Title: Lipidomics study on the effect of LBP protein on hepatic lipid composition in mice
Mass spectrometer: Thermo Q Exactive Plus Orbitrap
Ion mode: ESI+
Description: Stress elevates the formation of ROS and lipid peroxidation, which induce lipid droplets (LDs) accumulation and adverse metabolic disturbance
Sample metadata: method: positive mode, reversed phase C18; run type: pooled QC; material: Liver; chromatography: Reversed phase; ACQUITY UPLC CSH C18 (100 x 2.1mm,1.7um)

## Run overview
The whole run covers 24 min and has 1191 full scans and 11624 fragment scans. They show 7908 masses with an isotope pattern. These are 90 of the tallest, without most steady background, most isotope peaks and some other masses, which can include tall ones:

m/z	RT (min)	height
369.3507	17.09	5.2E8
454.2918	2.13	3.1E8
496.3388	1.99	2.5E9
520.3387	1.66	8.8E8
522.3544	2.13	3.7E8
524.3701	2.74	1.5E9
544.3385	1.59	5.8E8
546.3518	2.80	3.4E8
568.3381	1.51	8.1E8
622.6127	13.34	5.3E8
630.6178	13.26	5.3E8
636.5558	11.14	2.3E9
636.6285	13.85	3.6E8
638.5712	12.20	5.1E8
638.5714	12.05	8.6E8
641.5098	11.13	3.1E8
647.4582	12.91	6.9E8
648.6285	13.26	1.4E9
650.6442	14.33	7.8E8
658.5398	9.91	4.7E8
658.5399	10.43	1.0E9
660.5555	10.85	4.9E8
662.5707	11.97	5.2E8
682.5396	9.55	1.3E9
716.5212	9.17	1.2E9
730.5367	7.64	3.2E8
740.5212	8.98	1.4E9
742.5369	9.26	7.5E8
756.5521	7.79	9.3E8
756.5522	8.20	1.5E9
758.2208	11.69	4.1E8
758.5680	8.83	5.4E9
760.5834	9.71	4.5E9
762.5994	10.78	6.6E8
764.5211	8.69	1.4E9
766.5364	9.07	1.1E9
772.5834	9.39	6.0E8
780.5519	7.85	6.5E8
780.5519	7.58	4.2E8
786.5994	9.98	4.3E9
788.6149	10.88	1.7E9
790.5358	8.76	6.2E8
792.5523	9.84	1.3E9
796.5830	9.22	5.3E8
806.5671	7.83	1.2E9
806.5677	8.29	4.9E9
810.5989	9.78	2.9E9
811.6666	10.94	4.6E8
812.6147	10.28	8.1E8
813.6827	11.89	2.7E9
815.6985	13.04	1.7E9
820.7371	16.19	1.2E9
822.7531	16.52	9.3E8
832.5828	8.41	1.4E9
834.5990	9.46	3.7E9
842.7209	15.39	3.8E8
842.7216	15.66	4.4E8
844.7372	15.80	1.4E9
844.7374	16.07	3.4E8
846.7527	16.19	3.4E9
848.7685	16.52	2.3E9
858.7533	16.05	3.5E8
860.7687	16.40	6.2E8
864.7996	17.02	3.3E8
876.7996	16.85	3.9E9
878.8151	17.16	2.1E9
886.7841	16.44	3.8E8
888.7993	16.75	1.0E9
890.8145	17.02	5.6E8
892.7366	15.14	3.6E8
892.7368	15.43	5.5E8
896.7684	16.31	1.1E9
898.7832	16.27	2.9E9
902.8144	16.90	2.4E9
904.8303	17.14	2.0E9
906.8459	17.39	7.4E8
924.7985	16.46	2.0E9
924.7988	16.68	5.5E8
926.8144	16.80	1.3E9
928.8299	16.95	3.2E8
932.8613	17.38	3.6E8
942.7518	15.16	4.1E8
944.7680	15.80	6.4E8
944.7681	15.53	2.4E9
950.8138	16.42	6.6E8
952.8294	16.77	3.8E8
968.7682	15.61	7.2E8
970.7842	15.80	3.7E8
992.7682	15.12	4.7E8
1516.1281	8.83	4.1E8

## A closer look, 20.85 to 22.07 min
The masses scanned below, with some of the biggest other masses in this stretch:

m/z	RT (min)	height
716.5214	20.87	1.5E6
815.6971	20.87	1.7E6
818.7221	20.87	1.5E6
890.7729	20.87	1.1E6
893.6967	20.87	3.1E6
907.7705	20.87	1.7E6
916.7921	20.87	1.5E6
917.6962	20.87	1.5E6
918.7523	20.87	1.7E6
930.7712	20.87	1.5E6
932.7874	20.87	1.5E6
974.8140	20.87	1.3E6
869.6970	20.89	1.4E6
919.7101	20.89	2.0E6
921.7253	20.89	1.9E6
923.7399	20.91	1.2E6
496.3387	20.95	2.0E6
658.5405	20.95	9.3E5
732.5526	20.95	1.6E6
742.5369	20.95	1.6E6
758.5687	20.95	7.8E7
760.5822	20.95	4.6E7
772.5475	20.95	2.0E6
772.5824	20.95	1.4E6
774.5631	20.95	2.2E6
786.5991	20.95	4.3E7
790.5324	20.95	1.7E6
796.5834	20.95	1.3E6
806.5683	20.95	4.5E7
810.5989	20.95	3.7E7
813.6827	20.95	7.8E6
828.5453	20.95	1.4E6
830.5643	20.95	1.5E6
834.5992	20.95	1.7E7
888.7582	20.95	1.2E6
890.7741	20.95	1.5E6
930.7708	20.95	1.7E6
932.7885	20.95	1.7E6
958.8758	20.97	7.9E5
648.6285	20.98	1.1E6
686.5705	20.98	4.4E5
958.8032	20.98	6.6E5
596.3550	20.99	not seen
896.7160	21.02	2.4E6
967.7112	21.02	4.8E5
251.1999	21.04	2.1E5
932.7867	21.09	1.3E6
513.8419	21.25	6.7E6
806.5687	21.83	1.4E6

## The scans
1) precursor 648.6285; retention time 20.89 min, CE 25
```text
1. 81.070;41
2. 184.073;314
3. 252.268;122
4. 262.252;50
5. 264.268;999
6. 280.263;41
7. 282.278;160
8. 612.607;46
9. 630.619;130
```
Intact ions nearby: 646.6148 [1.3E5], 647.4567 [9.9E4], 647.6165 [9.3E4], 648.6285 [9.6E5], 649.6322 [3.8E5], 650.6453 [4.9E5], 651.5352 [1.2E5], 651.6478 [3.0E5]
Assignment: The fragments point to ceramide: Cer 18:1;O2/24:1, C42H81NO3, [M+H]+.
Annotated peaks: 630.619: C42H80NO2+ loss of H2O | 612.607: C42H78NO+ loss of 2 H2O | 264.268: C18H34N+ | 81.070: C6H9+

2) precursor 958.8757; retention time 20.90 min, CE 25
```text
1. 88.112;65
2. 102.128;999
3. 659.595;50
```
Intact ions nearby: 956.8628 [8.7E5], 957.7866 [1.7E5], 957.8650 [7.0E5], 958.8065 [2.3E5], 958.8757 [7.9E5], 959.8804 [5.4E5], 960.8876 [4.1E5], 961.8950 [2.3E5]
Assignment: By mass alone: 102.128 C6H16N+, 88.112 C5H14N+.

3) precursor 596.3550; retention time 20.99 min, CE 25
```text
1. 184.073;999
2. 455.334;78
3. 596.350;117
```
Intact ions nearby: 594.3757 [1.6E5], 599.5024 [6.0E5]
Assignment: Tentative composition C28H55NO10P+. (p = 0.87). Likely class: Glycerophospholipids.
Annotated peaks: 184.073: C5H15NO4P+

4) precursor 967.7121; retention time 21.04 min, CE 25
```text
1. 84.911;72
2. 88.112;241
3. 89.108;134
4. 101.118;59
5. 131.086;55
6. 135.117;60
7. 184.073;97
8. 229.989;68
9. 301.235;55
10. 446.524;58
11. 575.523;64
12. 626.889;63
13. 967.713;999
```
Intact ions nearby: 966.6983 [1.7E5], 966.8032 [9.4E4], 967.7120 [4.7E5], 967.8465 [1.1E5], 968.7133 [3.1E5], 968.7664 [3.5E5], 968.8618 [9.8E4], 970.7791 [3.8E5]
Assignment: By mass alone: 135.117 C10H15+, 131.086 C10H11+, 89.108 C4H13N2+, 88.112 C5H14N+.

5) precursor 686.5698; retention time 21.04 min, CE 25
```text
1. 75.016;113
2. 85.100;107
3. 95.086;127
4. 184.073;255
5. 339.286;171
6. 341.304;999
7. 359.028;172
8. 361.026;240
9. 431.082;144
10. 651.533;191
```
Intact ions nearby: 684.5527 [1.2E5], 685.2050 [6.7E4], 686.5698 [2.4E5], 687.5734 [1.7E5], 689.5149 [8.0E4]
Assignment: Tentative composition C43H76NO5+. A better scan would help confirm this.

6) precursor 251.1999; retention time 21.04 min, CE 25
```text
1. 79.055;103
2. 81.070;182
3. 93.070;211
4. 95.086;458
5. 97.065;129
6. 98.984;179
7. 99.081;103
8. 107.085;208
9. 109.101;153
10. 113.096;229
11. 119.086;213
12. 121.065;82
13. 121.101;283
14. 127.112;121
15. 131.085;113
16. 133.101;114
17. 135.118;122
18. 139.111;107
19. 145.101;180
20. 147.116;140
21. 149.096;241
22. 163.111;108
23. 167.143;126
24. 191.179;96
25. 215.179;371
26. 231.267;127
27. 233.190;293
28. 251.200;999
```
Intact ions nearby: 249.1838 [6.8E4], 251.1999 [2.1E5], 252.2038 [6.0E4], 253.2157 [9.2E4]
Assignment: Composition C16H27O2+; not identified further. (p = 1.00).
Annotated peaks: 251.200: precursor | 233.190: C16H25O+ loss of H2O | 215.179: C16H23+ loss of 2 H2O | 191.179: C14H23+ loss of C2H4O2 | 167.143: C11H19O+ loss of C5H8O | 149.096: C10H13O+ | 135.118: C10H15+ | 133.101: C10H13+ | 127.112: C8H15O+ | 121.101: C9H13+ | 121.065: C8H9O+ | 119.086: C9H11+ | 113.096: C7H13O+ | 109.101: C8H13+ | 107.085: C8H11+ | 99.081: C6H11O+ | 97.065: C6H9O+ | 95.086: C7H11+ | 93.070: C7H9+ | 81.070: C6H9+ | 79.055: C6H7+

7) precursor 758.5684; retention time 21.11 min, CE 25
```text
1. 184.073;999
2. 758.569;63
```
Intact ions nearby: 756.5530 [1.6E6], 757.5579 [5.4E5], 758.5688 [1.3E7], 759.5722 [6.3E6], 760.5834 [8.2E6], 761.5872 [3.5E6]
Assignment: [M+H]+ of PC 34:2, C42H80NO8P. (p = 0.99).
Annotated peaks: 758.569: precursor | 184.073: C5H15NO4P+

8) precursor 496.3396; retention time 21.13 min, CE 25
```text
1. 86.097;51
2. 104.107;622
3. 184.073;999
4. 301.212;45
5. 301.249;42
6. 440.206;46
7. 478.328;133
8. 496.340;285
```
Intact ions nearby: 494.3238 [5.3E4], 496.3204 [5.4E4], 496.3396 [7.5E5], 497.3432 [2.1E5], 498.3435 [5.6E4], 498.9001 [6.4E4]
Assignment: LPC 16:0, C24H50NO7P, [M+H]+; lysophosphatidylcholine by its class-specific fragments.
Annotated peaks: 496.340: precursor | 184.073: C5H15NO4P+ | 104.107: C5H14NO+ | 86.097: C5H12N+

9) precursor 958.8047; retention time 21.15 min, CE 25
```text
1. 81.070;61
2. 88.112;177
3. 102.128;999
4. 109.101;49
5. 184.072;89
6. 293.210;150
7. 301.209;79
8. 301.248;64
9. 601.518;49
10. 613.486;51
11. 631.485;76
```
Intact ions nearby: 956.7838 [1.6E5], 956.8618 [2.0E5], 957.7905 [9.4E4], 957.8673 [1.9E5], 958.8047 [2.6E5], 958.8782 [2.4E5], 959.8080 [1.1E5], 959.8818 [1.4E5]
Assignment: By mass alone: 102.128 C6H16N+, 88.112 C5H14N+, 81.070 C6H9+.

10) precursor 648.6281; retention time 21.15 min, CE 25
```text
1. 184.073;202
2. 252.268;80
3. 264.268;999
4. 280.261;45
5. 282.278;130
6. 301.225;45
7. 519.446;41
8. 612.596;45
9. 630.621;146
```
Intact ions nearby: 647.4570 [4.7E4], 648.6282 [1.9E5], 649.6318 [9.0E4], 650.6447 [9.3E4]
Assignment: The fragments point to ceramide: Cer 18:1;O2/24:1, C42H81NO3, [M+H]+.
Annotated peaks: 630.621: C42H80NO2+ loss of H2O | 264.268: C18H34N+

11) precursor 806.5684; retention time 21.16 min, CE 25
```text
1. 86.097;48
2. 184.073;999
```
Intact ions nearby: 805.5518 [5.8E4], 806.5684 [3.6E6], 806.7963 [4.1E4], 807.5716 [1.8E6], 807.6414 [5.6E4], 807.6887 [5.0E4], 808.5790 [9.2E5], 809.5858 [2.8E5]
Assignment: [M+H]+ of PC 38:6, C46H80NO8P. (p = 0.97).
Annotated peaks: 184.073: C5H15NO4P+ | 86.097: C5H12N+

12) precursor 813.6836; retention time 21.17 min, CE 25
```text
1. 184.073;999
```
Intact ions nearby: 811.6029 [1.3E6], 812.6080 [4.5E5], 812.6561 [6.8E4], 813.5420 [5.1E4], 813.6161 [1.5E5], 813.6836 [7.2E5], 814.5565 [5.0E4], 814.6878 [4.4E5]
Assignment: SM 42:2;O2, C47H93N2O6P, [M+H]+; sphingomyelin by its class-specific fragments.
Annotated peaks: 184.073: C5H15NO4P+

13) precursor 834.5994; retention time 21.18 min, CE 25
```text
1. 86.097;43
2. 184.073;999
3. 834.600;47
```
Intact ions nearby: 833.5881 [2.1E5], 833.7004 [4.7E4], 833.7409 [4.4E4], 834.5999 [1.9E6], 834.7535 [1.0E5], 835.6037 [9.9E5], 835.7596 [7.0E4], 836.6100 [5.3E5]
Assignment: phosphatidylcholine; PC 40:6; C48H84NO8P; [M+H]+.
Annotated peaks: 834.600: precursor | 184.073: C5H15NO4P+ | 86.097: C5H12N+

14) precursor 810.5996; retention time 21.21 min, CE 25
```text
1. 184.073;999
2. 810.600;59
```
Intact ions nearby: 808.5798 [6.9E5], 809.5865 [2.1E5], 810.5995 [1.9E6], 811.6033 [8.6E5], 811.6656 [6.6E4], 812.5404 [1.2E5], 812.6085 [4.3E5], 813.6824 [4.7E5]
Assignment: C46H85NO8P+; most likely C46H84NO8P as [M+H]+. No structure assigned. (p = 1.00).
Annotated peaks: 810.600: precursor | 184.073: C5H15NO4P+

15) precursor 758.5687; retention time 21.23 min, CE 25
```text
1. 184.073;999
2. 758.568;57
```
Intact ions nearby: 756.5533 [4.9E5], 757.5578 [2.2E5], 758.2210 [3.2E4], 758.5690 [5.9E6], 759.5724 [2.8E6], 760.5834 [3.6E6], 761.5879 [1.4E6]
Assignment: [M+H]+ of PC 34:2, C42H80NO8P. (p = 0.99).
Annotated peaks: 758.568: precursor | 184.073: C5H15NO4P+

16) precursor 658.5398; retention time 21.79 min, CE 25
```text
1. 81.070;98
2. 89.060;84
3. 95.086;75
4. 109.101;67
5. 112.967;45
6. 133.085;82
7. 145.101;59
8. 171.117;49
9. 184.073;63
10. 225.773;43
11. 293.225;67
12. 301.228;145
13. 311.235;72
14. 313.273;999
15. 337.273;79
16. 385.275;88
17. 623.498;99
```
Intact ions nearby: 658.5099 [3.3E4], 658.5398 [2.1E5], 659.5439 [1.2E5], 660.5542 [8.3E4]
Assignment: Composition C41H72NO5+; not identified further. A better scan would help confirm this.

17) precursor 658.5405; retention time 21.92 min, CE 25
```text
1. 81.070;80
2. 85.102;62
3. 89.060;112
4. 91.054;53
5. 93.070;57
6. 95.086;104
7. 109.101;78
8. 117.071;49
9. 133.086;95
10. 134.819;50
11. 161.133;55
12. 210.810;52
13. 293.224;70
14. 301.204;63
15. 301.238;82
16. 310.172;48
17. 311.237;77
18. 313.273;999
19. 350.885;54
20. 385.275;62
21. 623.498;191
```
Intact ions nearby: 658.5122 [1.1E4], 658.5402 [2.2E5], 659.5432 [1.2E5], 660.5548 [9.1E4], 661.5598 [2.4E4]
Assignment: Composition C41H72NO5+; not identified further.

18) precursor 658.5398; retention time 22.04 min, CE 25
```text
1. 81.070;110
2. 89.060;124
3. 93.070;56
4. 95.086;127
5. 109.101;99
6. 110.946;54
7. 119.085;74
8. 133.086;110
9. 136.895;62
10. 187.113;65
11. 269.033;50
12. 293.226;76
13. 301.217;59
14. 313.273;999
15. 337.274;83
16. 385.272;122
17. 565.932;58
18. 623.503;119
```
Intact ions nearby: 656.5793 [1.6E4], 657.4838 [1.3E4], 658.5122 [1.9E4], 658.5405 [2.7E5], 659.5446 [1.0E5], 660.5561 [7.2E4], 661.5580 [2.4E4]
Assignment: Lipid: DG 16:0_22:6 (C41H68O5, [M+NH4]+).
Annotated peaks: 623.503: C41H67O4+ loss of H2O + NH3 | 337.274: C21H37O3+ | 301.217: C20H29O2+ | 293.226: C22H29+ | 187.113: C13H15O+ | 119.085: C9H11+ | 109.101: C8H13+ | 95.086: C7H11+ | 93.070: C7H9+ | 81.070: C6H9+

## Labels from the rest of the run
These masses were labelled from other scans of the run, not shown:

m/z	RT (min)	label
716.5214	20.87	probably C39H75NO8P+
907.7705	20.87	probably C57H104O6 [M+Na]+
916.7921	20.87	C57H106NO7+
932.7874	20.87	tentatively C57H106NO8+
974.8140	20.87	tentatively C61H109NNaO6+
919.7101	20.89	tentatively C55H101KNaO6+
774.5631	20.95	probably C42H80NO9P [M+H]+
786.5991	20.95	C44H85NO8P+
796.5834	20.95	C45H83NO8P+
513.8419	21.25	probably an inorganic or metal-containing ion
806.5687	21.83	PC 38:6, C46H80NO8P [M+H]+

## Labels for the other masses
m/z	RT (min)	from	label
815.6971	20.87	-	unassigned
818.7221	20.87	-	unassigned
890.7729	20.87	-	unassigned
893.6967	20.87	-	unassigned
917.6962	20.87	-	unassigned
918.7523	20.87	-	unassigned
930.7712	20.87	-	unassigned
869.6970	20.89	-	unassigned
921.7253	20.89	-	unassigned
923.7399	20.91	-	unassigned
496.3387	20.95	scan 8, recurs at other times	LPC 16:0, C24H50NO7P [M+H]+ (perhaps background, or a peak's tail)
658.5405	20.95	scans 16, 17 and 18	DG 16:0_22:6, C41H68O5 [M+NH4]+
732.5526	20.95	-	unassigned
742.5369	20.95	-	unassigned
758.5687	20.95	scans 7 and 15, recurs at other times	PC 34:2, C42H80NO8P [M+H]+ (perhaps background, or a peak's tail)
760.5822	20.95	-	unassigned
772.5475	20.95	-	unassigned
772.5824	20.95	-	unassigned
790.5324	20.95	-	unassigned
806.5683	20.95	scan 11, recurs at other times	PC 38:6, C46H80NO8P [M+H]+ (perhaps background, or a peak's tail)
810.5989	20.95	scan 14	probably C46H84NO8P [M+H]+
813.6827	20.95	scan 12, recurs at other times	SM 42:2;O2, C47H93N2O6P [M+H]+ (perhaps background, or a peak's tail)
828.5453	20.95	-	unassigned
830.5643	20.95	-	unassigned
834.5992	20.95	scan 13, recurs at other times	PC 40:6, C48H84NO8P [M+H]+ (perhaps background, or a peak's tail)
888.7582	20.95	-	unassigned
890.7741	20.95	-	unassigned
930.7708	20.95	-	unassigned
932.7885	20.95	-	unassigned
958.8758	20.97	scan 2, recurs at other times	unassigned (perhaps background, or a peak's tail)
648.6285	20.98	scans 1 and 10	Cer 18:1;O2/24:1, C42H81NO3 [M+H]+
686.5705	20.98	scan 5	tentatively C43H76NO5+
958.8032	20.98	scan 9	unassigned
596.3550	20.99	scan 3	tentatively C28H55NO10P+ (not in the survey scan, so doubtful)
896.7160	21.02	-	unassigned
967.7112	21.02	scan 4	unassigned
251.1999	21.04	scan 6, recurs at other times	C16H27O2+ (perhaps background, or a peak's tail)
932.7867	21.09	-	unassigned